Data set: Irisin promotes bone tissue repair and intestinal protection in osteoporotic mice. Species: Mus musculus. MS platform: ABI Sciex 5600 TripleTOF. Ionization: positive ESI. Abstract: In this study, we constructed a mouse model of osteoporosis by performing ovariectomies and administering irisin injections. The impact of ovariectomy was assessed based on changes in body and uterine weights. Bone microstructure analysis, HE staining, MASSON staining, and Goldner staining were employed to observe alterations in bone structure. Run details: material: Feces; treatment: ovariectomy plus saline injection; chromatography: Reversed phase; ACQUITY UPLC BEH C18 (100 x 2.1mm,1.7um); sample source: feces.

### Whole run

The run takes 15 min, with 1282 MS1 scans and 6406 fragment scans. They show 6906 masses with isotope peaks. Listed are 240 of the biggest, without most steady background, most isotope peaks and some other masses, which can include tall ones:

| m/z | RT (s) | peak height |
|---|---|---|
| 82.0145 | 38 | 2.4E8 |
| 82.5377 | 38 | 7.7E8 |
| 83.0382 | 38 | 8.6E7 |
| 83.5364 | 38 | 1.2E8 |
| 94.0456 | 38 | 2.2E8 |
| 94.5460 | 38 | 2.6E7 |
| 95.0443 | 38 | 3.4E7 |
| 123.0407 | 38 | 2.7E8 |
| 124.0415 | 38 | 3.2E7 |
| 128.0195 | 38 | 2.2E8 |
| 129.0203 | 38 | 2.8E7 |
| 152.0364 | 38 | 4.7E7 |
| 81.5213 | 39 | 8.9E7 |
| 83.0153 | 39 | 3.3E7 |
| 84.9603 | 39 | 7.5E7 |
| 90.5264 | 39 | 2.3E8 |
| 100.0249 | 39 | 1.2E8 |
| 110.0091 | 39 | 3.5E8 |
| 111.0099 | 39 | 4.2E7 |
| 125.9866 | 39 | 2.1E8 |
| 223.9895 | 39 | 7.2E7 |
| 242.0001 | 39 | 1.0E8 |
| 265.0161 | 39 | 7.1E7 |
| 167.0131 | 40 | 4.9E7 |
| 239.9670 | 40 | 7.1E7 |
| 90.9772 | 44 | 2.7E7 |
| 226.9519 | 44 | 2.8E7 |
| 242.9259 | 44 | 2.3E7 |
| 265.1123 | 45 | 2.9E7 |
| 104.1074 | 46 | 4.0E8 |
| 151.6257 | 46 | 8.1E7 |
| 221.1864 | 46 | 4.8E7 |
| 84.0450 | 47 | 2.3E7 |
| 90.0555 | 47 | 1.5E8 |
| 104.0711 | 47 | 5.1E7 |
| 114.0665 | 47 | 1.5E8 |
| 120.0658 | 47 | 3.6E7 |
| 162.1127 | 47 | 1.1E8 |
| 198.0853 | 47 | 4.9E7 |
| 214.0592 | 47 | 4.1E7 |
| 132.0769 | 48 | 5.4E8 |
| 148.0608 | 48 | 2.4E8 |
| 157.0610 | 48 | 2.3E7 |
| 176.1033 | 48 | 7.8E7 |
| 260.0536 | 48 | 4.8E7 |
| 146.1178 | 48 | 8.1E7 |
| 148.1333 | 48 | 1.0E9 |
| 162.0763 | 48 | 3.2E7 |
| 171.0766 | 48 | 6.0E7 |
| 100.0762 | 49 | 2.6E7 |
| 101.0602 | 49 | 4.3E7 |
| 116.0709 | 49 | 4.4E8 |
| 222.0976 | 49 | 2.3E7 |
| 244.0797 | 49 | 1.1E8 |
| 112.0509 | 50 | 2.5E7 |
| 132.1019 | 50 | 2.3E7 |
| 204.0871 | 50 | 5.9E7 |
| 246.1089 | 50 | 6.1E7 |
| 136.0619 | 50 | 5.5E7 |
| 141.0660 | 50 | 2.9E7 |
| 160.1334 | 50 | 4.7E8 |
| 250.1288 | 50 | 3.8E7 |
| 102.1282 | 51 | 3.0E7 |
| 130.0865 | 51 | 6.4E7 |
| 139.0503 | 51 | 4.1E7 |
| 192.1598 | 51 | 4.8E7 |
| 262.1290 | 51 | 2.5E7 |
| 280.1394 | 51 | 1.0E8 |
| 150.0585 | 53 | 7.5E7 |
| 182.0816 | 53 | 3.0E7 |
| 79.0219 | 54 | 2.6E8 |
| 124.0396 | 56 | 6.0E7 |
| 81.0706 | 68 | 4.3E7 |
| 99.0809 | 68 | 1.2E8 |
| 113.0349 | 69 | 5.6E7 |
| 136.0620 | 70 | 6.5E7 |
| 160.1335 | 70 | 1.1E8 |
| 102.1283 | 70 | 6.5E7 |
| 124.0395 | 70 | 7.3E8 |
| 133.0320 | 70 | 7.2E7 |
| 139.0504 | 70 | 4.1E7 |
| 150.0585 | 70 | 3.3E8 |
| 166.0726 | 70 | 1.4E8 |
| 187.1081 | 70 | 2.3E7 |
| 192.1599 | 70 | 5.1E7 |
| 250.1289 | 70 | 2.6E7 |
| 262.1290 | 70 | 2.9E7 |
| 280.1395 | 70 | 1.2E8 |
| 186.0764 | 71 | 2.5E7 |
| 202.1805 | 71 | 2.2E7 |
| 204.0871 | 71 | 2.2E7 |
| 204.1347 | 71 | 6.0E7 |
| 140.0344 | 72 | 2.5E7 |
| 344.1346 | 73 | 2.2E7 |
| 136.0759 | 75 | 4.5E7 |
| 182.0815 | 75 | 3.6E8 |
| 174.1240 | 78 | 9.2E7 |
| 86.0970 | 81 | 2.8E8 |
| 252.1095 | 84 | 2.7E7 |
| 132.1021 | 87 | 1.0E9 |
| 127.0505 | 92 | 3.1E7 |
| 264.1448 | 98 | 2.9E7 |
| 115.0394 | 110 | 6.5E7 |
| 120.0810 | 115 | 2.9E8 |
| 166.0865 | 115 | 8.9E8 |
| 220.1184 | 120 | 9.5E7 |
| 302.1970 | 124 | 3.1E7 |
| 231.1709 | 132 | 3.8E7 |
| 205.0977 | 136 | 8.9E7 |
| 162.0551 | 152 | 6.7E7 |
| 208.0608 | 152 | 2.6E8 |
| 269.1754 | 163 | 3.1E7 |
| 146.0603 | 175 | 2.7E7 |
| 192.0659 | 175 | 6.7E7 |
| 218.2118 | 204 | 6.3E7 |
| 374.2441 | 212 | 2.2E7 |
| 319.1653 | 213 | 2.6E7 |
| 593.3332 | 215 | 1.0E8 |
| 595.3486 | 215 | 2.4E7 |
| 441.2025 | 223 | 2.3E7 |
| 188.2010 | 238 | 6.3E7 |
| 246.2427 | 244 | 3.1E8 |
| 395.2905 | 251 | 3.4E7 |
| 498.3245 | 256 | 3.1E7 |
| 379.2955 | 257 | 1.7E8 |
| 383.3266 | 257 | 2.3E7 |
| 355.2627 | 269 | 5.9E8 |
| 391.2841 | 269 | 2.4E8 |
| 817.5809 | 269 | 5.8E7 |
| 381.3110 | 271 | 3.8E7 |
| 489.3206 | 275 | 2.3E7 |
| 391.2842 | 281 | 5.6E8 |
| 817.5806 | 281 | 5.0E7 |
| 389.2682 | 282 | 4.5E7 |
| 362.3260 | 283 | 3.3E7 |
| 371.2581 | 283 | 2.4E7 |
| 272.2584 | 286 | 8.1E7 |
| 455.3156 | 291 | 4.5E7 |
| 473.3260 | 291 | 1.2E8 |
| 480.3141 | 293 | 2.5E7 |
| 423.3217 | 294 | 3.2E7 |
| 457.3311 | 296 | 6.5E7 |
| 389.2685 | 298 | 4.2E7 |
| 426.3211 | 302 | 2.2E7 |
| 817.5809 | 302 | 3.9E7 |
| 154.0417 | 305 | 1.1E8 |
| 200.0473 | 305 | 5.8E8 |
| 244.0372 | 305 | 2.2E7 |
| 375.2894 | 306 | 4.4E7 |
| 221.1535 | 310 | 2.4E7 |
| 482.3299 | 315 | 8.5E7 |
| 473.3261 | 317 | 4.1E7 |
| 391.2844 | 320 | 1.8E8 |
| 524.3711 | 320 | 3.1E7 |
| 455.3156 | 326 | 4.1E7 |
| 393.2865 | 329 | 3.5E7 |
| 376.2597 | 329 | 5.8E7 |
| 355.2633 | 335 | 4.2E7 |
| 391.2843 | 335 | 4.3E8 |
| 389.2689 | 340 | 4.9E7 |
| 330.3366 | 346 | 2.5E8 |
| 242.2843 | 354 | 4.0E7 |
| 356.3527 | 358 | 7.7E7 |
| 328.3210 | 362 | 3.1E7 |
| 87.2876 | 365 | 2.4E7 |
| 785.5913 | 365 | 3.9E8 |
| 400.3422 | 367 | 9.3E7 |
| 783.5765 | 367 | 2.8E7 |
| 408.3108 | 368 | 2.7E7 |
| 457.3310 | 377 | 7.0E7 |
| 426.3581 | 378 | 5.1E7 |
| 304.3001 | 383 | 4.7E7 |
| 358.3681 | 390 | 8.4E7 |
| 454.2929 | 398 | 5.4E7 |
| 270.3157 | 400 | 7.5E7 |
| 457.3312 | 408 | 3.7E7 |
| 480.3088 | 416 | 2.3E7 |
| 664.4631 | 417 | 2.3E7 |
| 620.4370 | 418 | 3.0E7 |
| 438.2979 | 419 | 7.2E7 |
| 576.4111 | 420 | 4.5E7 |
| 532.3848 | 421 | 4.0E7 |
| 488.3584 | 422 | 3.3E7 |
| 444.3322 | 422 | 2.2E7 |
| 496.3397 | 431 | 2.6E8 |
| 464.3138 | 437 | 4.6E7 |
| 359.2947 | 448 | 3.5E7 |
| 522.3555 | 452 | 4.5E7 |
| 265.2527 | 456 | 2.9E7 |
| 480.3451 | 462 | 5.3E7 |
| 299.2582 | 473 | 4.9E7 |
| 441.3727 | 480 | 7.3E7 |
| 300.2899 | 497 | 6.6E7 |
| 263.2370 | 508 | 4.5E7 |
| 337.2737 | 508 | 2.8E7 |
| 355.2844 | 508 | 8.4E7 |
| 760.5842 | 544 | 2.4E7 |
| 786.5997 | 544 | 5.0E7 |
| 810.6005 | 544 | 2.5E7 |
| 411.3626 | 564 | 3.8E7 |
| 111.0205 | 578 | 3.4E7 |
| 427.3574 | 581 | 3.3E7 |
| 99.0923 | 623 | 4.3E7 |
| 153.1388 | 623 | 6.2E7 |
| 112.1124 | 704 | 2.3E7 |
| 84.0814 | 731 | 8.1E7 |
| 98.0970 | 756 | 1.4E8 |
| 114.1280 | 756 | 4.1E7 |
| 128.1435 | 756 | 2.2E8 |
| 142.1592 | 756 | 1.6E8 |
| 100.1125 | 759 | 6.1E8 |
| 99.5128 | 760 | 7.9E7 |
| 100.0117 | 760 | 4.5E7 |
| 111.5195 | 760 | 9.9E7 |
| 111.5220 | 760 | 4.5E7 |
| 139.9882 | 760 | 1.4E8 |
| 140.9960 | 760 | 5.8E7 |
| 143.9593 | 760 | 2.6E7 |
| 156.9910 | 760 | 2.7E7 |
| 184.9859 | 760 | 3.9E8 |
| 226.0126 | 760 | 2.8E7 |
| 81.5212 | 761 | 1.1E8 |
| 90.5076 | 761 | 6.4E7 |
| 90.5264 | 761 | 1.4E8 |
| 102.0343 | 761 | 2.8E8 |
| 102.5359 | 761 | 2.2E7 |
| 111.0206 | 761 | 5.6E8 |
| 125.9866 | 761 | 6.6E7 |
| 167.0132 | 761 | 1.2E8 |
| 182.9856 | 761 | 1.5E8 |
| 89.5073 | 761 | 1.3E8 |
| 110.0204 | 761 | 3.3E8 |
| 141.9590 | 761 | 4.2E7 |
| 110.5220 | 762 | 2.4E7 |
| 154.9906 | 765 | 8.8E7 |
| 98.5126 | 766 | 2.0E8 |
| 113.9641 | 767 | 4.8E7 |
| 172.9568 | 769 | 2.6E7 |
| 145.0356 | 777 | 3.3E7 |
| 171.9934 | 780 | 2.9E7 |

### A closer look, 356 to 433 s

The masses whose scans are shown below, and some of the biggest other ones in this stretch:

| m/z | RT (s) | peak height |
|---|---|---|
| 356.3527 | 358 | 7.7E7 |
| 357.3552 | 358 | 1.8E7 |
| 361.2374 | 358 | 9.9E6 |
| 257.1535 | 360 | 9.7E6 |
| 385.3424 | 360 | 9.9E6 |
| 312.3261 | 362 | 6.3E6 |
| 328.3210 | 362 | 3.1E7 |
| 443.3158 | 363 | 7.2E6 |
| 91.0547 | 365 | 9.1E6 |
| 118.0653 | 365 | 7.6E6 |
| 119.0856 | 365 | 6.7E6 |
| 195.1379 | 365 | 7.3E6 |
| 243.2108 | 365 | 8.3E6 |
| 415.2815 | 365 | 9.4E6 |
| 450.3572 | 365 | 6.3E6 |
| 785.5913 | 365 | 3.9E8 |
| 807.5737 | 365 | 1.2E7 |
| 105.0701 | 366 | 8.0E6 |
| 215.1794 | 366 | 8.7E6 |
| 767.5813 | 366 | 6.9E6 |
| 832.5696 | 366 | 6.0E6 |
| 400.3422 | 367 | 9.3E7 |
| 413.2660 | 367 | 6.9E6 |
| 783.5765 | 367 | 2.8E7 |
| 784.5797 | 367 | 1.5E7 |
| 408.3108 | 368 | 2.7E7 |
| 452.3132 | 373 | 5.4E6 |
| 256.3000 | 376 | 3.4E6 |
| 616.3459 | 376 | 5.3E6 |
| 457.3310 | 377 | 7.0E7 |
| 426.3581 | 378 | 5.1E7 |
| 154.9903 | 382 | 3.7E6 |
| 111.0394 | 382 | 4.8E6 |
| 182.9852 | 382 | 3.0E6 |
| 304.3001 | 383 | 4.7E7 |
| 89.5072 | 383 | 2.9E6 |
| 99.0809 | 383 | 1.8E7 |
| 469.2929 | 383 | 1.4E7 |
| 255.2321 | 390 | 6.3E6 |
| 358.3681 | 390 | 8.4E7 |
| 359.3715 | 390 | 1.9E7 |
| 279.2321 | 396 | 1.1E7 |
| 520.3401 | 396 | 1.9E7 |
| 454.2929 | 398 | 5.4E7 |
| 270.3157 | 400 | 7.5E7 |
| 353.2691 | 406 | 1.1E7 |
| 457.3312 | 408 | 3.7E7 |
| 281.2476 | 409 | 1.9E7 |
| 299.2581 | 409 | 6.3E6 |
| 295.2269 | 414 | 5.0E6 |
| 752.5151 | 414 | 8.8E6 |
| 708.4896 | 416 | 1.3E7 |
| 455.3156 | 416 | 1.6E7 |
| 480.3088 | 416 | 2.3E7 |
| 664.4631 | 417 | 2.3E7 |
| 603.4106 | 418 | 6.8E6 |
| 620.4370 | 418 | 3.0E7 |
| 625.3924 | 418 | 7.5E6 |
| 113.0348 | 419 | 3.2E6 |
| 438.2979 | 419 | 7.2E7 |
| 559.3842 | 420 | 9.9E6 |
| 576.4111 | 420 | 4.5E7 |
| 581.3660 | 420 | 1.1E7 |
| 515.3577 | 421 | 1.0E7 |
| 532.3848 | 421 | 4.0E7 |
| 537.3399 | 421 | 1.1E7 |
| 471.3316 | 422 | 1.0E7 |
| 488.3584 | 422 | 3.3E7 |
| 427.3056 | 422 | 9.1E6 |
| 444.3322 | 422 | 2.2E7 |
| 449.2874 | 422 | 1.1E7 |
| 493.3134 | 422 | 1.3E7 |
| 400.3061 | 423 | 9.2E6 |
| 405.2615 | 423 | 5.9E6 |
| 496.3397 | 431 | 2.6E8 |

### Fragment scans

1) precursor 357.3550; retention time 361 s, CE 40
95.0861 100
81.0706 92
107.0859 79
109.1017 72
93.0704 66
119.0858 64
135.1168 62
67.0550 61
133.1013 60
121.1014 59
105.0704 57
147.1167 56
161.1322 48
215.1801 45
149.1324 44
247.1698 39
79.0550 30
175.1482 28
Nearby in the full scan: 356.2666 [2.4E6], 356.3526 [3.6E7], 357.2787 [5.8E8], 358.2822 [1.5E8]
Ion formula probably C22H46NO2+. The selected precursor is its M+1 isotope peak. (p = 0.83) The spectrum may be mixed.

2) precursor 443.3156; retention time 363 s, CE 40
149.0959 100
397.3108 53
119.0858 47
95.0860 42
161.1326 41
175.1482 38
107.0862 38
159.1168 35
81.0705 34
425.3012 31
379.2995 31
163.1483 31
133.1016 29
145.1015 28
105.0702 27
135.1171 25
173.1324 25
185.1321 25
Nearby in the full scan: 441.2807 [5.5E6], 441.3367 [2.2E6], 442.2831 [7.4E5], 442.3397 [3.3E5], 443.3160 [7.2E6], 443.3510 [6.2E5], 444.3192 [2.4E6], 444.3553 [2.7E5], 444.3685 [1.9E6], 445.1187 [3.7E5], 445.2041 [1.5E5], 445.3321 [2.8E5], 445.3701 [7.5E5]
Likely formula C28H42O4 ([M+H]+, ion C28H43O4+). (p = 0.88).
Annotated peaks:
- m/z 81.0705 C6H9+
- m/z 95.0860 C7H11+
- m/z 105.0702 C8H9+
- m/z 107.0862 C8H11+
- m/z 119.0858 C9H11+
- m/z 133.1016 C10H13+
- m/z 135.1171 C10H15+
- m/z 145.1015 C11H13+
- m/z 149.0959 C10H13O+
- m/z 159.1168 C12H15+
- m/z 161.1326 C12H17+
- m/z 163.1483 C12H19+
- m/z 173.1324 C13H17+
- m/z 175.1482 C13H19+
- m/z 379.2995 C27H39O+ (CH2O2 + H2O lost)
- m/z 397.3108 C27H41O2+ (CH2O2 lost)

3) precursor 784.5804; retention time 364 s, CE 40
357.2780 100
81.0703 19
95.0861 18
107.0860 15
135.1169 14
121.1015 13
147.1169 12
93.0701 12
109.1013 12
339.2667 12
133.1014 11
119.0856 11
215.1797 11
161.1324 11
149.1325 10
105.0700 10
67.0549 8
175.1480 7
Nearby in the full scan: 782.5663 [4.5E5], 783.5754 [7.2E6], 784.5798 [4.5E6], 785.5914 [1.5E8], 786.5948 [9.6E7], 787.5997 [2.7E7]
By mass alone: 161.1324 C12H17+, 149.1325 C11H17+, 147.1169 C11H15+, 135.1169 C10H15+, 133.1014 C10H13+, 121.1015 C9H13+, 119.0856 C9H11+, 109.1013 C8H13+, 107.0860 C8H11+, 105.0700 C8H9+, 95.0861 C7H11+, 93.0701 C7H9+, 81.0703 C6H9+, 67.0549 C5H7+.

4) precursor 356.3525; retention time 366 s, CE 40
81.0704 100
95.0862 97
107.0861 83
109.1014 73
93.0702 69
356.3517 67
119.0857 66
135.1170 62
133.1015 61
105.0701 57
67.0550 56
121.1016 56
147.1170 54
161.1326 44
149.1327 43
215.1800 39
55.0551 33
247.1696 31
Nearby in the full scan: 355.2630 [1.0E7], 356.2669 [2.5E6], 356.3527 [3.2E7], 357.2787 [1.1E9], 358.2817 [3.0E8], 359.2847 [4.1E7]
Ion formula probably C22H46NO2+. (p = 0.52).
Annotated peaks:
- m/z 55.0551 C4H7+
- m/z 67.0550 C5H7+
- m/z 81.0704 C6H9+
- m/z 93.0702 C7H9+
- m/z 95.0862 C7H11+
- m/z 105.0701 C8H9+
- m/z 107.0861 C8H11+
- m/z 109.1014 C8H13+
- m/z 119.0857 C9H11+
- m/z 121.1016 C9H13+
- m/z 133.1015 C10H13+
- m/z 135.1170 C10H15+
- m/z 147.1170 C11H15+
- m/z 149.1327 C11H17+
- m/z 161.1326 C12H17+
- m/z 356.3517 C22H46NO2+ precursor

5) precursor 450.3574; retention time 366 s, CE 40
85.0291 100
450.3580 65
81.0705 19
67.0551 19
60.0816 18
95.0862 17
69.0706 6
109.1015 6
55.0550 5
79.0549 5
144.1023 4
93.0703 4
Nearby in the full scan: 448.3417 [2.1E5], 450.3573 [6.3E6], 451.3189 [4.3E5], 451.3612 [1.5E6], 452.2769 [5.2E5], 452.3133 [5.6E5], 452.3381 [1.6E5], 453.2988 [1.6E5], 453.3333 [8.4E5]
Ion formula C27H48NO4+; adduct and structure open. (p = 1.00). Likely class: Fatty Acyls.
Annotated peaks:
- m/z 55.0550 C4H7+
- m/z 60.0816 C3H10N+
- m/z 67.0551 C5H7+
- m/z 69.0706 C5H9+
- m/z 79.0549 C6H7+
- m/z 81.0705 C6H9+
- m/z 85.0291 C4H5O2+
- m/z 93.0703 C7H9+
- m/z 95.0862 C7H11+
- m/z 109.1015 C8H13+
- m/z 144.1023 C7H14NO2+
- m/z 450.3580 C27H48NO4+ precursor

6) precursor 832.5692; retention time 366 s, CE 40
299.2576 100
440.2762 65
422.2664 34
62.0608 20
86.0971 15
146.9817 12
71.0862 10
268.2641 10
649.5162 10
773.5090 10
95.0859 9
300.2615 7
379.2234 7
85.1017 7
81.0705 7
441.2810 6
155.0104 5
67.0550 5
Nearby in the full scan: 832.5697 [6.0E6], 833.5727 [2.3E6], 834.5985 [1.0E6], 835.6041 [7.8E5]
By mass alone: 95.0859 C7H11+, 86.0971 C5H12N+, 85.1017 C6H13+, 81.0705 C6H9+, 71.0862 C5H11+, 62.0608 C2H8NO+.

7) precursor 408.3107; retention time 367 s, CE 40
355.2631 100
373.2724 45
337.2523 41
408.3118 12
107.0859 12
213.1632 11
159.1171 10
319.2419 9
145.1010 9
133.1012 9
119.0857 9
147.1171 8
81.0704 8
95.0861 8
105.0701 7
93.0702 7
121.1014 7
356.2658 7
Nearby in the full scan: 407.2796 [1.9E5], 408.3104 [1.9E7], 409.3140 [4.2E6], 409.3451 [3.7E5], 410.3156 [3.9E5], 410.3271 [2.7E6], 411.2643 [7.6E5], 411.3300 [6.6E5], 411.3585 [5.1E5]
Tentatively 7alpha-hydroxy-3-oxo-5beta-cholan-24-oate, CC(CCC(=O)O)C1CCC2C3C(O)CC4CC(=O)CCC4(C)C3CCC12C or a related isomer (C24H38O4, [M+NH4]+). (p = 0.68). Likely class: Steroids and steroid derivatives.
Annotated peaks:
- m/z 81.0704 C6H9+
- m/z 93.0702 C7H9+
- m/z 95.0861 C7H11+
- m/z 105.0701 C8H9+
- m/z 107.0859 C8H11+
- m/z 119.0857 C9H11+
- m/z 121.1014 C9H13+
- m/z 133.1012 C10H13+
- m/z 145.1010 C11H13+
- m/z 147.1171 C11H15+
- m/z 159.1171 C12H15+
- m/z 319.2419 C24H31+
- m/z 355.2631 C24H35O2+ (2 H2O + NH3 lost)
- m/z 408.3118 C24H42NO4+ precursor

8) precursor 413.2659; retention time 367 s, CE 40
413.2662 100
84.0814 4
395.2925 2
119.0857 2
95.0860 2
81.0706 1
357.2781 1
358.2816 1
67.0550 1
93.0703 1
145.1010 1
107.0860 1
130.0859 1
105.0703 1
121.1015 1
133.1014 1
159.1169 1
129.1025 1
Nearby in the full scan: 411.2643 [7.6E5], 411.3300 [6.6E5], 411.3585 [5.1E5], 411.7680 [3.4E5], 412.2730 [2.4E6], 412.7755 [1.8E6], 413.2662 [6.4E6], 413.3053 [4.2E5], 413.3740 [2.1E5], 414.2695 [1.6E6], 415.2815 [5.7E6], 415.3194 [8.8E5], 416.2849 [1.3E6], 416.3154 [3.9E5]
Appears at about the same time as scan 7, and the two masses fit one molecule, C24H38O4, as [M+NH4]+ there and [M+Na]+ here. From this scan alone: By mass alone: 159.1169 C12H15+, 133.1014 C10H13+, 121.1015 C9H13+, 119.0857 C9H11+, 107.0860 C8H11+, 105.0703 C8H9+, 95.0860 C7H11+, 93.0703 C7H9+, 84.0814 C5H10N+, 81.0706 C6H9+, 67.0550 C5H7+. Possible markers: 84.0814 (lysine or pipecolate immonium).

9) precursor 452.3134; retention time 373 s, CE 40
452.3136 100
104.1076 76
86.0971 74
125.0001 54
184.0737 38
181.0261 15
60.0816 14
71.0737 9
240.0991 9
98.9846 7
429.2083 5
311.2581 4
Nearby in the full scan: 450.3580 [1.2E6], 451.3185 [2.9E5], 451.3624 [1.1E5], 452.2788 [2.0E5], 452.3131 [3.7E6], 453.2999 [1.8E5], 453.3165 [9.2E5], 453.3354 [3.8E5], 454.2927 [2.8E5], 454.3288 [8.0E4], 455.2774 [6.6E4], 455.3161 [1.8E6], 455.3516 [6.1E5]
Likely formula C22H46NO6P ([M+H]+, ion C22H47NO6P+). (p = 0.98). Likely class: Glycerophospholipids.
Annotated peaks:
- m/z 60.0816 C3H10N+
- m/z 86.0971 C5H12N+
- m/z 98.9846 H4O4P+
- m/z 104.1076 C5H14NO+
- m/z 125.0001 C2H6O4P+
- m/z 181.0261 C5H10O5P+
- m/z 184.0737 C5H15NO4P+
- m/z 311.2581 C19H35O3+
- m/z 452.3136 C22H47NO6P+ precursor

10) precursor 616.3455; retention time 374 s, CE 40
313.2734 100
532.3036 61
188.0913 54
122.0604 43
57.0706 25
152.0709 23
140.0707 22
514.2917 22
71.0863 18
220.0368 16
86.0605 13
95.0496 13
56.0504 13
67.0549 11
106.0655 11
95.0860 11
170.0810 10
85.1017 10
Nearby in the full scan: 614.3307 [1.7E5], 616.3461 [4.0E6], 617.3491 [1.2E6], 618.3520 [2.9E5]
Likely formula C27H54NO12P ([M+H]+, ion C27H55NO12P+). (p = 0.94).
Candidates for C27H54NO12P [M+H]+, with the chance of each:
- 0.24 CCCCCCCCCCCCCCCC(=O)OCC(O)COP(=O)(O)OCCNCC1(O)OCC(O)C(O)C1O
- 0.09 CCCCCCCCCCCCCCCC(=O)OC(CO)COP(=O)(O)OCCNCC1(O)OCC(O)C(O)C1O
- 0.67 not listed
Annotated peaks:
- m/z 56.0504 C3H6N+
- m/z 57.0706 C4H9+
- m/z 67.0549 C5H7+
- m/z 71.0863 C5H11+
- m/z 85.1017 C6H13+
- m/z 86.0605 C4H8NO+
- m/z 95.0496 C6H7O+
- m/z 95.0860 C7H11+
- m/z 106.0655 C7H8N+
- m/z 122.0604 C7H8NO+
- m/z 140.0707 C7H10NO2+
- m/z 152.0709 C8H10NO2+
- m/z 170.0810 C8H12NO3+
- m/z 220.0368 C7H11NO5P+
- m/z 532.3036 C26H47NO8P+

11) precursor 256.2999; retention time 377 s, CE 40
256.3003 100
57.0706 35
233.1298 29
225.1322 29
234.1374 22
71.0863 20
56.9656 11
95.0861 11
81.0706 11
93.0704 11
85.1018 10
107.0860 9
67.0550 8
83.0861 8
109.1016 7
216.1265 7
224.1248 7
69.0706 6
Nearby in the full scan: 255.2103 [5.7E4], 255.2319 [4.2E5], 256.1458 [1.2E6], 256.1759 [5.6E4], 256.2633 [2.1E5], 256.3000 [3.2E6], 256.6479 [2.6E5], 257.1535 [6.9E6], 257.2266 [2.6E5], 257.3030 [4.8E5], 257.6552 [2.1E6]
Ion formula probably C17H38N+.

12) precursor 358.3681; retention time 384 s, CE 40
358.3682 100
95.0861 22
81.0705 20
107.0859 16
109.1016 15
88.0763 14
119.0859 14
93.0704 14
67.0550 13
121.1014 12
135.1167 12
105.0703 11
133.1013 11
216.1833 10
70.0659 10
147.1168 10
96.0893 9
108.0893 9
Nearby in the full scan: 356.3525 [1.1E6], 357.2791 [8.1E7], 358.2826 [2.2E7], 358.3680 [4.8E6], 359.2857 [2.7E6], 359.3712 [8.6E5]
Ion formula C22H48NO2+; adduct and structure open. A better scan would help confirm this. The spectrum may be mixed.

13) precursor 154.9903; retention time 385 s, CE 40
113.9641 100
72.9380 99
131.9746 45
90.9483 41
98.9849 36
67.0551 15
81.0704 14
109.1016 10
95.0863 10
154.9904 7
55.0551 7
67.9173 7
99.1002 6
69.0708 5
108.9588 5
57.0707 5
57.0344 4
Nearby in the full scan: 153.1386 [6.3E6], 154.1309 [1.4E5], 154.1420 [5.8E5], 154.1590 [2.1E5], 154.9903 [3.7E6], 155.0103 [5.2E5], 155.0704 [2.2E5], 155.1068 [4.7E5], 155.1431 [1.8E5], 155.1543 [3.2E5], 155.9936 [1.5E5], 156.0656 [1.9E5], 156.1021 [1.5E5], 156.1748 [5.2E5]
Not annotated.

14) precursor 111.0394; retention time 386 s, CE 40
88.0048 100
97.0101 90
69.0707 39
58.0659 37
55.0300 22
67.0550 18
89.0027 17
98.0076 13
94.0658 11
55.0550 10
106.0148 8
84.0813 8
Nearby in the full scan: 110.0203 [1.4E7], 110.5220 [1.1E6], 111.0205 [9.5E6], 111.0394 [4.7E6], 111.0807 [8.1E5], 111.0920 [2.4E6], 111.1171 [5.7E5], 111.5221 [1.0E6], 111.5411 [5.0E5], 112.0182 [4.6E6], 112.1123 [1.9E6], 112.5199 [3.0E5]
No annotation. The spectrum may be mixed.

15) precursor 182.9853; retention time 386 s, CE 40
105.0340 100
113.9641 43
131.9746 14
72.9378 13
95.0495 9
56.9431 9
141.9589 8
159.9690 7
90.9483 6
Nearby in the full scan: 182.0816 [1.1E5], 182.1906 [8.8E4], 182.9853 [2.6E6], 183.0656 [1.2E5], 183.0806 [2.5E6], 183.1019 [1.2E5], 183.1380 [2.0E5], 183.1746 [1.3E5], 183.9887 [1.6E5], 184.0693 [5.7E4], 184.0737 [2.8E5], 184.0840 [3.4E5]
Likely inorganic or metal-containing ion. (p = 0.80) The spectrum may be mixed.

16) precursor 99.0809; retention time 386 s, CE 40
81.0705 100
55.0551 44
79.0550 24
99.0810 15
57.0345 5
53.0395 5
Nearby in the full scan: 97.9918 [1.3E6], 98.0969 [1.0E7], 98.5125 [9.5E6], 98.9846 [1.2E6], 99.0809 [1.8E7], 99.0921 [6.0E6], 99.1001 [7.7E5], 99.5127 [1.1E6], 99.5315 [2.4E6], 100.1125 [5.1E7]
Likely formula C6H10O ([M+H]+, ion C6H11O+). (p = 0.78) The spectrum may be mixed.
Candidates for C6H10O [M+H]+, with the chance of each:
- 0.18 Cyclohexanone, O=C1CCCCC1
- 0.08 3-methylcyclopentanone, CC1CCC(=O)C1
- 0.07 4-hexen-3-one, CC=CC(=O)CC
- 0.67 not listed
Annotated peaks:
- m/z 53.0395 C4H5+ (C2H6O lost)
- m/z 55.0551 C4H7+ (C2H4O lost)
- m/z 57.0345 C3H5O+ (C3H6 lost)
- m/z 81.0705 C6H9+ (H2O lost)
- m/z 99.0810 C6H11O+ precursor

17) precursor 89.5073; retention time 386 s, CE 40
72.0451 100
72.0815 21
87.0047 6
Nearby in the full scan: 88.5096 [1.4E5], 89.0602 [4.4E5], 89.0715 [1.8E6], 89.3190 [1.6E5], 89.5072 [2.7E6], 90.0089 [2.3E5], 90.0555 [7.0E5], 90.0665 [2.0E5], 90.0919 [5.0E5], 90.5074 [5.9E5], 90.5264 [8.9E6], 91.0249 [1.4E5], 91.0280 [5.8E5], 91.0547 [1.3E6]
Unassigned. The spectrum may be mixed.

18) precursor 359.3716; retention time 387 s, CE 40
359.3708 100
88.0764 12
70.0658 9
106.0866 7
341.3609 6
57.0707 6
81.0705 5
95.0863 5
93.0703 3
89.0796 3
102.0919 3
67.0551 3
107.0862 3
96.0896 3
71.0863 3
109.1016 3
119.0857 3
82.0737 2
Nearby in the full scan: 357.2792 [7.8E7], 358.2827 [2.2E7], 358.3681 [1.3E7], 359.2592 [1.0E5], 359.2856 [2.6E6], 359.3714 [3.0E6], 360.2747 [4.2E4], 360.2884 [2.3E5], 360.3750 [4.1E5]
Ion formula C22H48NO2+; adduct and structure open. The selected precursor is its M+1 isotope peak. (p = 0.98)

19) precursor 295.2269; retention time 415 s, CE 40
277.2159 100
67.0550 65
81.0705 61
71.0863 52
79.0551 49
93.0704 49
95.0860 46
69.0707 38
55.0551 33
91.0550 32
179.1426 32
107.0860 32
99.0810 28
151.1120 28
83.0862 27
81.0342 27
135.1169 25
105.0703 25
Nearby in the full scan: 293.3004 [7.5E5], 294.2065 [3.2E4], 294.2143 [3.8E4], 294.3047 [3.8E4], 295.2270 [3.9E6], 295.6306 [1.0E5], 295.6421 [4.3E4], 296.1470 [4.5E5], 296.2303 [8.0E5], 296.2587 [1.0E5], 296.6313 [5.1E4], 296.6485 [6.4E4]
Ion formula C18H31O3+; adduct and structure open. (p = 1.00).
Annotated peaks:
- m/z 55.0551 C4H7+
- m/z 67.0550 C5H7+
- m/z 69.0707 C5H9+
- m/z 71.0863 C5H11+
- m/z 79.0551 C6H7+
- m/z 81.0342 C5H5O+
- m/z 81.0705 C6H9+
- m/z 83.0862 C6H11+
- m/z 91.0550 C7H7+
- m/z 93.0704 C7H9+
- m/z 95.0860 C7H11+
- m/z 99.0810 C6H11O+ (C12H20O2 lost)
- m/z 105.0703 C8H9+ (C10H22O3 lost)
- m/z 107.0860 C8H11+ (C10H20O3 lost)
- m/z 135.1169 C10H15+ (C8H16O3 lost)
- m/z 151.1120 C10H15O+ (C8H16O2 lost)

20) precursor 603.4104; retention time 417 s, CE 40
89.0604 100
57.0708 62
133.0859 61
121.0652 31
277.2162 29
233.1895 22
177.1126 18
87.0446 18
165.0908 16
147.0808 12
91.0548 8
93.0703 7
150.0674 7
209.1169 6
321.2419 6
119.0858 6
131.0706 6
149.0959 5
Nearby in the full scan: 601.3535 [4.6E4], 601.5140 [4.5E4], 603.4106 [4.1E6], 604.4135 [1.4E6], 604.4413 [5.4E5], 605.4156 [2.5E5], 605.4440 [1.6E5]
Tentatively Igepal CA, CC(C)(C)CC(C)(C)c1ccc(OCCOCCOCCOCCOCCOCCOCCOCCOCCO)cc1 (C32H58O10, [M+H]+). (p = 0.58). Likely class: Benzene and substituted derivatives.
Candidates for C32H58O10 [M+H]+, with the chance of each:
- 0.58 Igepal CA, CC(C)(C)CC(C)(C)c1ccc(OCCOCCOCCOCCOCCOCCOCCOCCOCCO)cc1
- 0.42 not listed
Annotated peaks:
- m/z 57.0708 C4H9+
- m/z 87.0446 C4H7O2+
- m/z 89.0604 C4H9O2+
- m/z 91.0548 C7H7+
- m/z 93.0703 C7H9+
- m/z 119.0858 C9H11+
- m/z 121.0652 C8H9O+
- m/z 131.0706 C6H11O3+
- m/z 133.0859 C6H13O3+
- m/z 147.0808 C10H11O+
- m/z 149.0959 C10H13O+
- m/z 165.0908 C10H13O2+
- m/z 177.1126 C8H17O4+
- m/z 277.2162 C18H29O2+

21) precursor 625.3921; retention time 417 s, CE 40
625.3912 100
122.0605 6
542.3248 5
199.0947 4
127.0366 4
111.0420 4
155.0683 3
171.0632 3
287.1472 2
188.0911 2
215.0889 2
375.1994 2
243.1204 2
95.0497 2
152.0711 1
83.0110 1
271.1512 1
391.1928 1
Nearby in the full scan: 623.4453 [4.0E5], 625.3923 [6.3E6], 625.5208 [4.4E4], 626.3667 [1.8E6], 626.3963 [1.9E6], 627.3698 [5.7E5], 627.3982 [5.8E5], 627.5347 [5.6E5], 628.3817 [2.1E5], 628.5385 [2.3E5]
Elutes with scan 20, and together they fit one molecule, C32H58O10, as [M+H]+ there and [M+Na]+ here. So this ion is probably C32H58NaO10+.
Candidates for C32H58O10 [M+Na]+, with the chance of each:
- 0.40 Igepal CA, CC(C)(C)CC(C)(C)c1ccc(OCCOCCOCCOCCOCCOCCOCCOCCOCCO)cc1
- 0.05 CCCCCCCCc1ccc(OCCOCCOCCOCCOCCOCCOCCOCCOCCO)cc1
- 0.55 not listed
Annotated peaks:
- m/z 83.0110 C2H4NaO2+
- m/z 95.0497 C6H7O+
- m/z 111.0420 C4H8NaO2+
- m/z 127.0366 C4H8NaO3+
- m/z 155.0683 C6H12NaO3+
- m/z 171.0632 C6H12NaO4+
- m/z 199.0947 C8H16NaO4+
- m/z 215.0889 C8H16NaO5+
- m/z 243.1204 C10H20NaO5+
- m/z 287.1472 C12H24NaO6+
- m/z 375.1994 C16H32NaO8+
- m/z 625.3912 C32H58NaO10+ precursor

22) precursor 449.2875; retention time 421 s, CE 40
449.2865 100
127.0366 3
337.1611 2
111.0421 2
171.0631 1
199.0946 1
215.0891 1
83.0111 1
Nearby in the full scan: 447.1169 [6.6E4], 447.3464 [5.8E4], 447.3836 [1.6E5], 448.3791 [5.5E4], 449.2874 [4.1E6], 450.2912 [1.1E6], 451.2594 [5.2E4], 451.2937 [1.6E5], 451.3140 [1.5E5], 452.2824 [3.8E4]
Tentatively CC(C)(C)CC(C)(C)c1ccc(OCCOCCOCCOCCOCCO)cc1 (C24H42O6, [M+Na]+). (p = 0.64).
Candidates for C24H42O6 [M+Na]+, with the chance of each:
- 0.64 CC(C)(C)CC(C)(C)c1ccc(OCCOCCOCCOCCOCCO)cc1
- 0.05 CCCCCC(C)(C)c1ccc(OCCOCCOCCOCCOCCO)cc1
- 0.04 CCOCCOCCOCC(OCCO)Oc1ccc(C(C)(C)CC(C)(C)C)cc1
- 0.27 not listed
Annotated peaks:
- m/z 83.0111 C2H4NaO2+
- m/z 111.0421 C4H8NaO2+
- m/z 127.0366 C4H8NaO3+
- m/z 171.0631 C6H12NaO4+
- m/z 199.0946 C8H16NaO4+
- m/z 215.0891 C8H16NaO5+
- m/z 449.2865 C24H42NaO6+ precursor

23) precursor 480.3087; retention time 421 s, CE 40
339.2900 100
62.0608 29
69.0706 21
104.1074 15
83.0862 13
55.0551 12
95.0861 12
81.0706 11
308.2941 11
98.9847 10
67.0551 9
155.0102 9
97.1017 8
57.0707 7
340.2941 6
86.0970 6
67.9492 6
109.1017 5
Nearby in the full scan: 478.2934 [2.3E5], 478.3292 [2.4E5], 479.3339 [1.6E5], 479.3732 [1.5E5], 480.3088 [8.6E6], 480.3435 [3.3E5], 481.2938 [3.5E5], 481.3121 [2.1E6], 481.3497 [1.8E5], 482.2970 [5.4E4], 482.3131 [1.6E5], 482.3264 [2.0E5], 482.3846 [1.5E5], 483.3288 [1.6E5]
Fragments are those of a lysophosphatidylethanolamine. Mass fits LPE 18:1, C23H46NO7P, as [M+H]+.
Annotated peaks:
- m/z 55.0551 C4H7+
- m/z 57.0707 C4H9+
- m/z 62.0608 C2H8NO+
- m/z 67.0551 C5H7+
- m/z 69.0706 C5H9+
- m/z 81.0706 C6H9+
- m/z 83.0862 C6H11+
- m/z 95.0861 C7H11+
- m/z 97.1017 C7H13+
- m/z 98.9847 H4O4P+
- m/z 109.1017 C8H13+
- m/z 155.0102 C3H8O5P+
- m/z 339.2900 C21H39O3+ (C2H8NO4P lost)

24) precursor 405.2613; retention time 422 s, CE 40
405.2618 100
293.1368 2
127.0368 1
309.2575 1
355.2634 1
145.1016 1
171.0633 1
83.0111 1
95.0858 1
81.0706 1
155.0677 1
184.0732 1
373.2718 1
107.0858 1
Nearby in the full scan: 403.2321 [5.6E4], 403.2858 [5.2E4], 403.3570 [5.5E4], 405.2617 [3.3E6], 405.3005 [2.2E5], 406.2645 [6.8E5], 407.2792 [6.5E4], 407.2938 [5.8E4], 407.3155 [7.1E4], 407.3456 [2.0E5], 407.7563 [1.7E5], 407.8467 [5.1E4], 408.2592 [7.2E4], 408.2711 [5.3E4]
Tentatively Triton X-45(n=4), CC(C)(C)CC(C)(C)c1ccc(OCCOCCOCCOCCO)cc1 (C22H38O5, [M+Na]+). (p = 0.54).
Candidates for C22H38O5 [M+Na]+, with the chance of each:
- 0.54 Triton X-45(n=4), CC(C)(C)CC(C)(C)c1ccc(OCCOCCOCCOCCO)cc1
- 0.06 CCCCCC(C)(C)c1ccc(OCCOCCOCCOCCO)cc1
- 0.40 not listed
Annotated peaks:
- m/z 81.0706 C6H9+
- m/z 83.0111 C2H4NaO2+
- m/z 95.0858 C7H11+
- m/z 107.0858 C8H11+
- m/z 127.0368 C4H8NaO3+
- m/z 145.1016 C11H13+
- m/z 155.0677 C6H12NaO3+
- m/z 171.0633 C6H12NaO4+
- m/z 293.1368 C14H22NaO5+ (C8H16 lost)
- m/z 405.2618 C22H38NaO5+ precursor

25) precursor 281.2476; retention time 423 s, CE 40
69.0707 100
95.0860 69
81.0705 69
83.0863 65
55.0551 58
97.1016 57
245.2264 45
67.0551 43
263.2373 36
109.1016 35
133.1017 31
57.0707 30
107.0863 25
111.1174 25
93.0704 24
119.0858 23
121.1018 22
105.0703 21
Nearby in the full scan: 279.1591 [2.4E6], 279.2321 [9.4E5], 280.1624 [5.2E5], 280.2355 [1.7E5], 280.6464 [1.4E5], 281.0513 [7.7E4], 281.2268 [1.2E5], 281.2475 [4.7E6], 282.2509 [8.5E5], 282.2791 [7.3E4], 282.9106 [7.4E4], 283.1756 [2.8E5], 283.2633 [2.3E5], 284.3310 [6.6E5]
Ion formula C18H33O2+; adduct and structure open. (p = 1.00).
Annotated peaks:
- m/z 55.0551 C4H7+
- m/z 57.0707 C4H9+
- m/z 67.0551 C5H7+
- m/z 69.0707 C5H9+
- m/z 81.0705 C6H9+
- m/z 83.0863 C6H11+ (C12H22O2 lost)
- m/z 93.0704 C7H9+ (C11H24O2 lost)
- m/z 95.0860 C7H11+ (C11H22O2 lost)
- m/z 97.1016 C7H13+ (C11H20O2 lost)
- m/z 105.0703 C8H9+
- m/z 107.0863 C8H11+ (C10H22O2 lost)
- m/z 109.1016 C8H13+ (C10H20O2 lost)
- m/z 111.1174 C8H15+ (C10H18O2 lost)
- m/z 119.0858 C9H11+
- m/z 121.1018 C9H13+ (C9H20O2 lost)
- m/z 133.1017 C10H13+
- m/z 245.2264 C18H29+ (2 H2O lost)
- m/z 263.2373 C18H31O+ (H2O lost)

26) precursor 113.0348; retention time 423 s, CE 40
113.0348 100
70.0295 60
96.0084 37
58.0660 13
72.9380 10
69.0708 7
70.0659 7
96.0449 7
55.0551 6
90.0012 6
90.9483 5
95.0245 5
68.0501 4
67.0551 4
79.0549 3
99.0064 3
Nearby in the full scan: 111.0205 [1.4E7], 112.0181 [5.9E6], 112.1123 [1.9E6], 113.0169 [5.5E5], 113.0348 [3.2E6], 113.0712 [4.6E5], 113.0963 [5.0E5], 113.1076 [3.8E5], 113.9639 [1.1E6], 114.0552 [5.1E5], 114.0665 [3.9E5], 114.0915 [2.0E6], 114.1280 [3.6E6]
Likely formula C4H4N2O2 ([M+H]+, ion C4H5N2O2+). (p = 0.99). Likely class: Diazines.
Candidates for C4H4N2O2 [M+H]+, with the chance of each:
- 0.34 Uracil, O=c1cc[nH]c(=O)[nH]1
- 0.66 not listed
Annotated peaks:
- m/z 70.0295 C3H4NO+ (HNCO lost)
- m/z 95.0245 C4H3N2O+ (H2O lost)
- m/z 96.0084 C4H2NO2+ (NH3 lost)
- m/z 113.0348 C4H5N2O2+ precursor

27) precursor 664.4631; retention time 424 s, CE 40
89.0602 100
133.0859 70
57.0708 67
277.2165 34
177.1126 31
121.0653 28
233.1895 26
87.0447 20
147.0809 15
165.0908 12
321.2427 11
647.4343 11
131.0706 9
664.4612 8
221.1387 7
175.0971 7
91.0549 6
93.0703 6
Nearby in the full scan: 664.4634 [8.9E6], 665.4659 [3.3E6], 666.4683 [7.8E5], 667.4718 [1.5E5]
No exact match. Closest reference: Nonoxynol-9, CCCCCCCCCc1ccc(OCCOCCOCCOCCOCCOCCOCCOCCOCCO)cc1 ([M+NH4]+ 634.4525), shifted by +30.0106 (+CH2O). That gives C34H62O11 ([M+NH4]+). The scaffold is a hypothesis.
Annotated peaks:
- m/z 57.0708 C4H9+
- m/z 87.0447 C4H7O2+
- m/z 89.0602 C4H9O2+
- m/z 91.0549 C7H7+
- m/z 93.0703 C7H9+
- m/z 121.0653 C8H9O+
- m/z 131.0706 C6H11O3+
- m/z 133.0859 C6H13O3+
- m/z 147.0809 C10H11O+
- m/z 165.0908 C10H13O2+
- m/z 175.0971 C8H15O4+
- m/z 177.1126 C8H17O4+
- m/z 221.1387 C10H21O5+
- m/z 277.2165 C18H29O2+
- m/z 321.2427 C20H33O3+
- m/z 664.4612 C34H66NO11+ precursor

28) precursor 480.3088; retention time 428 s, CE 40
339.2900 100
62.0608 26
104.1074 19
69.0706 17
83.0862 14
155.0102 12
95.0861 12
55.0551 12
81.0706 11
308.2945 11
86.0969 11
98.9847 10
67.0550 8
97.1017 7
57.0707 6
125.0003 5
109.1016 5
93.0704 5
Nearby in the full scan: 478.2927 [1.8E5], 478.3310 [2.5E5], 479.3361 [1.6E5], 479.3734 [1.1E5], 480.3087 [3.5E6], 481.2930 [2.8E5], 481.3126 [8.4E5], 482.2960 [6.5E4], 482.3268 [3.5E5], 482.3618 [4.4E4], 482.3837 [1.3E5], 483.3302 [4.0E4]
[M+H]+ of LPE 18:1, C23H46NO7P (rule-based lipid annotation). The chain is known only by its carbons and double bonds.
Annotated peaks:
- m/z 55.0551 C4H7+
- m/z 57.0707 C4H9+
- m/z 62.0608 C2H8NO+
- m/z 67.0550 C5H7+
- m/z 69.0706 C5H9+
- m/z 81.0706 C6H9+
- m/z 83.0862 C6H11+
- m/z 93.0704 C7H9+
- m/z 95.0861 C7H11+
- m/z 97.1017 C7H13+
- m/z 98.9847 H4O4P+
- m/z 109.1016 C8H13+
- m/z 155.0102 C3H8O5P+
- m/z 339.2900 C21H39O3+ (C2H8NO4P lost)

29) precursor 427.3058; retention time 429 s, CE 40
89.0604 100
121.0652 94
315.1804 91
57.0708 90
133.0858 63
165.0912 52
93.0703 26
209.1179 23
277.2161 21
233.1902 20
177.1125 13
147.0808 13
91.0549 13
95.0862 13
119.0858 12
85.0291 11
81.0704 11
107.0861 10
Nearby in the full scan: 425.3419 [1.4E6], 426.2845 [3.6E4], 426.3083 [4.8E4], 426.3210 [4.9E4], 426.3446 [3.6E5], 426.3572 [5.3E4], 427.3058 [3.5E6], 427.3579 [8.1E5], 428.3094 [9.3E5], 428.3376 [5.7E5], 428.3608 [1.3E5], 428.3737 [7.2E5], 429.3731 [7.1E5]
Appears at about the same time as scan 22, and the two masses fit one molecule, C24H42O6, as [M+Na]+ there and [M+H]+ here. So this ion is probably C24H43O6+.
Annotated peaks:
- m/z 57.0708 C4H9+
- m/z 81.0704 C6H9+
- m/z 85.0291 C4H5O2+
- m/z 91.0549 C7H7+
- m/z 93.0703 C7H9+
- m/z 95.0862 C7H11+
- m/z 107.0861 C8H11+
- m/z 119.0858 C9H11+
- m/z 121.0652 C8H9O+
- m/z 147.0808 C10H11O+
- m/z 165.0912 C10H13O2+
- m/z 209.1179 C12H17O3+
- m/z 233.1902 C16H25O+ (C8H18O5 lost)
- m/z 277.2161 C18H29O2+ (C6H14O4 lost)
- m/z 315.1804 C16H27O6+ (C8H16 lost)

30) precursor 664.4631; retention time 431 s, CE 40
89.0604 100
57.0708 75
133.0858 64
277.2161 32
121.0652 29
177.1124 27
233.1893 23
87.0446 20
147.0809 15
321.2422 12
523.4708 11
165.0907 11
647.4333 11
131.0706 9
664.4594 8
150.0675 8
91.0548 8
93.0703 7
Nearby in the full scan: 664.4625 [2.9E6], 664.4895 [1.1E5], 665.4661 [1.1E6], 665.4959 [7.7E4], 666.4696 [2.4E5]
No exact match. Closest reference: Nonoxynol-9, CCCCCCCCCc1ccc(OCCOCCOCCOCCOCCOCCOCCOCCOCCO)cc1 ([M+NH4]+ 634.4525), shifted by +30.0106 (+CH2O). Ion C34H66NO11+, neutral C34H62O11. The scaffold is a hypothesis.
Annotated peaks:
- m/z 57.0708 C4H9+
- m/z 87.0446 C4H7O2+
- m/z 89.0604 C4H9O2+
- m/z 91.0548 C7H7+
- m/z 93.0703 C7H9+
- m/z 121.0652 C8H9O+
- m/z 131.0706 C6H11O3+
- m/z 133.0858 C6H13O3+
- m/z 147.0809 C10H11O+
- m/z 165.0907 C10H13O2+
- m/z 177.1124 C8H17O4+
- m/z 277.2161 C18H29O2+
- m/z 321.2422 C20H33O3+
- m/z 664.4594 C34H66NO11+ precursor

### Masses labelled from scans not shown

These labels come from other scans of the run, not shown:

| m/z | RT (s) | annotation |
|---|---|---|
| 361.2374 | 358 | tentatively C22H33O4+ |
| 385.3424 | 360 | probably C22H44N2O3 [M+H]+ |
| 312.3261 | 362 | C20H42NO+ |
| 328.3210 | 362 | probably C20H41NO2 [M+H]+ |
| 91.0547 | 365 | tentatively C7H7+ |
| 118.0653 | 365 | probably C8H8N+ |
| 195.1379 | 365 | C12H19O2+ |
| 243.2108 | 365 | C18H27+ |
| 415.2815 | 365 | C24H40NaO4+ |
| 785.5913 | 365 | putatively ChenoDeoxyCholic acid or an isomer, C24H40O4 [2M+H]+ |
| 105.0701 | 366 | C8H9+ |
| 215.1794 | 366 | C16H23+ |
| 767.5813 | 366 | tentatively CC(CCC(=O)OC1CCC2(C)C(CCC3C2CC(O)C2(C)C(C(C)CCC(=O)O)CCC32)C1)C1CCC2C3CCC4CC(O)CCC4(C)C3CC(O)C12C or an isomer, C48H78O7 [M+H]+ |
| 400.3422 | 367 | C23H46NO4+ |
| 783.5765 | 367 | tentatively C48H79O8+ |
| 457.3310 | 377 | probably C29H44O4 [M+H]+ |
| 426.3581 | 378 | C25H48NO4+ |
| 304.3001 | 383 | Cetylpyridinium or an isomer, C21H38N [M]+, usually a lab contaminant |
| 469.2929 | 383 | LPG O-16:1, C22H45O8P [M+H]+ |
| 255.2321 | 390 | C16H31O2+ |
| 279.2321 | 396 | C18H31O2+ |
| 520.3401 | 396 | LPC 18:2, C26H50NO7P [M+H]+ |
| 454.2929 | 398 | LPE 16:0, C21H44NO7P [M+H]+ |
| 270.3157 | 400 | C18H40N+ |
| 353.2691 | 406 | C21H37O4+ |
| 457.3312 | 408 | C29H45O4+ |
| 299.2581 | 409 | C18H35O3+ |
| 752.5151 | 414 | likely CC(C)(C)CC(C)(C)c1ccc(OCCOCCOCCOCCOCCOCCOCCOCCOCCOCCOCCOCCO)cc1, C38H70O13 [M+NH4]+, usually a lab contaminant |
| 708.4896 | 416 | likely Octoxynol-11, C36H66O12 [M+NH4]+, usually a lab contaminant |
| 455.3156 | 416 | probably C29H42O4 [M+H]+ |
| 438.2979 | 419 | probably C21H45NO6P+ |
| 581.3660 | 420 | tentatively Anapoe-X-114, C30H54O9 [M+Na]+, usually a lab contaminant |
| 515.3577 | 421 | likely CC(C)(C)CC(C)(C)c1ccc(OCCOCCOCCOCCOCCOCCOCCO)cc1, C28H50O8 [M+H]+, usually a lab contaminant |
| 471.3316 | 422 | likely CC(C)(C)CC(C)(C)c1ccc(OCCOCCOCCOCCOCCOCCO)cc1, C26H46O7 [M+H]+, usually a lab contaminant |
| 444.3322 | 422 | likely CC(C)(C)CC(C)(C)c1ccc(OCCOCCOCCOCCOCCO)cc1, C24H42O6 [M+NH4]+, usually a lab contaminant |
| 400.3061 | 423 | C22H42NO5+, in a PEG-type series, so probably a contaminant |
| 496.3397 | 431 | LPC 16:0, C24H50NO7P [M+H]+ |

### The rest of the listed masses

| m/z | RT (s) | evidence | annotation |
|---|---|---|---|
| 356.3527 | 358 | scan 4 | tentatively C22H46NO2+ |
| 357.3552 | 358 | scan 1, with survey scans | probably an isotope peak of 356.3527 |
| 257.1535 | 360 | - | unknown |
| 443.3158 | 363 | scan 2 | probably C28H42O4 [M+H]+ |
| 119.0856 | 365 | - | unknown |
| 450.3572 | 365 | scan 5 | C27H48NO4+ |
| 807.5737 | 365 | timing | probably [2M+Na]+ of the molecule that gives 785.5913 (putatively ChenoDeoxyCholic acid or an isomer) |
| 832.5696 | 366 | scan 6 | unknown |
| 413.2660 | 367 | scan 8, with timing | probably [M+Na]+ of the molecule that gives 408.3108 (tentatively 7alpha-hydroxy-3-oxo-5beta-cholan-24-oate or an isomer) |
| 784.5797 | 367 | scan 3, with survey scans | probably an isotope peak of 783.5765 |
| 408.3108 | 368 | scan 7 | tentatively 7alpha-hydroxy-3-oxo-5beta-cholan-24-oate or an isomer, C24H38O4 [M+NH4]+ |
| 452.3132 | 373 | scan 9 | probably C22H46NO6P [M+H]+ |
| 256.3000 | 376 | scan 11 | tentatively C17H38N+ |
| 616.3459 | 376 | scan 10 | probably C27H54NO12P [M+H]+ |
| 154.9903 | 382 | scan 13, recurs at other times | unknown (perhaps background, or a peak's tail) |
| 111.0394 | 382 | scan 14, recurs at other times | unknown (perhaps background, or a peak's tail) |
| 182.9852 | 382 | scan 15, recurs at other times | probably an inorganic or metal-containing ion (perhaps background, or a peak's tail) |
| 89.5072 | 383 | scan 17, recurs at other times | unknown (perhaps background, or a peak's tail) |
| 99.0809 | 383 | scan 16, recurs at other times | probably C6H10O [M+H]+ (the spectrum may be mixed) (perhaps background, or a peak's tail) |
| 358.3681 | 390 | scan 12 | probably C22H48NO2+ (the spectrum may be mixed) |
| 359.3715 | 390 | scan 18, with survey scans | probably an isotope peak of 358.3681 |
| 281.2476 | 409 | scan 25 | C18H33O2+ |
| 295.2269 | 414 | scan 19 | C18H31O3+ |
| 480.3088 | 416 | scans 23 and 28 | LPE 18:1, C23H46NO7P [M+H]+ |
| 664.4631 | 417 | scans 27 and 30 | probably C34H62O11 [M+NH4]+, in a PEG-type series, so probably a contaminant |
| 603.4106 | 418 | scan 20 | tentatively Igepal CA, C32H58O10 [M+H]+, usually a lab contaminant |
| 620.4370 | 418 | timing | probably [M+NH4]+ of the molecule that gives 603.4106 (tentatively Igepal CA), usually a lab contaminant |
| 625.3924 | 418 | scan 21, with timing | probably [M+Na]+ of the molecule that gives 603.4106 (tentatively Igepal CA), usually a lab contaminant |
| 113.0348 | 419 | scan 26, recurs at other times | probably C4H4N2O2 [M+H]+ (perhaps background, or a peak's tail) |
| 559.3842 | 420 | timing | probably [M+H]+ of the molecule that gives 581.3660 (tentatively Anapoe-X-114), usually a lab contaminant |
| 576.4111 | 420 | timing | probably [M+NH4]+ of the molecule that gives 581.3660 (tentatively Anapoe-X-114), usually a lab contaminant |
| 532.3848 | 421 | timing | probably [M+NH4]+ of the molecule that gives 515.3577 (C28H50O8), usually a lab contaminant |
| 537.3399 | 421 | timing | probably [M+Na]+ of the molecule that gives 515.3577 (C28H50O8), usually a lab contaminant |
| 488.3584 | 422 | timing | probably [M+NH4]+ of the molecule that gives 471.3316 (C26H46O7), usually a lab contaminant |
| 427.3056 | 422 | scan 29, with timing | probably [M+H]+ of the molecule that gives 444.3322 (likely CC(C)(C)CC(C)(C)c1ccc(OCCOCCOCCOCCOCCO)cc1), usually a lab contaminant |
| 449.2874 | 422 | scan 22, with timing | probably [M+Na]+ of the molecule that gives 444.3322 (likely CC(C)(C)CC(C)(C)c1ccc(OCCOCCOCCOCCOCCO)cc1), usually a lab contaminant |
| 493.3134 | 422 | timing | probably [M+Na]+ of the molecule that gives 471.3316 (C26H46O7), usually a lab contaminant |
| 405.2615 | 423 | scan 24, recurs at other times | tentatively Triton X-45(n=4), C22H38O5 [M+Na]+, usually a lab contaminant (perhaps background, or a peak's tail) |

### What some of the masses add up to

- At 365 s, 2 masses probably come from one molecule, putatively ChenoDeoxyCholic acid or an isomer (C24H40O4): 785.5913 [2M+H]+ and 807.5737 [2M+Na]+.
- At 368 s, 2 masses probably come from one molecule, tentatively 7alpha-hydroxy-3-oxo-5beta-cholan-24-oate or an isomer (C24H38O4): 408.3108 [M+NH4]+ and 413.2660 [M+Na]+.
- At 418 s, 3 masses probably come from one molecule, tentatively Igepal CA (C32H58O10), usually a lab contaminant: 603.4106 [M+H]+, 625.3924 [M+Na]+ and 620.4370 [M+NH4]+.
- At 420 s, 3 masses probably come from one molecule, tentatively Anapoe-X-114 (C30H54O9), usually a lab contaminant: 581.3660 [M+Na]+, 559.3842 [M+H]+ and 576.4111 [M+NH4]+.
- At 421 s, 3 masses probably come from one molecule, likely CC(C)(C)CC(C)(C)c1ccc(OCCOCCOCCOCCOCCOCCOCCO)cc1 (C28H50O8), usually a lab contaminant: 515.3577 [M+H]+, 537.3399 [M+Na]+ and 532.3848 [M+NH4]+.
- At 422 s, 3 masses probably come from one molecule, likely CC(C)(C)CC(C)(C)c1ccc(OCCOCCOCCOCCOCCOCCO)cc1 (C26H46O7), usually a lab contaminant: 471.3316 [M+H]+, 493.3134 [M+Na]+ and 488.3584 [M+NH4]+.
- At 422 s, 3 masses probably come from one molecule, likely CC(C)(C)CC(C)(C)c1ccc(OCCOCCOCCOCCOCCO)cc1 (C24H42O6), usually a lab contaminant: 444.3322 [M+NH4]+, 427.3056 [M+H]+ and 449.2874 [M+Na]+.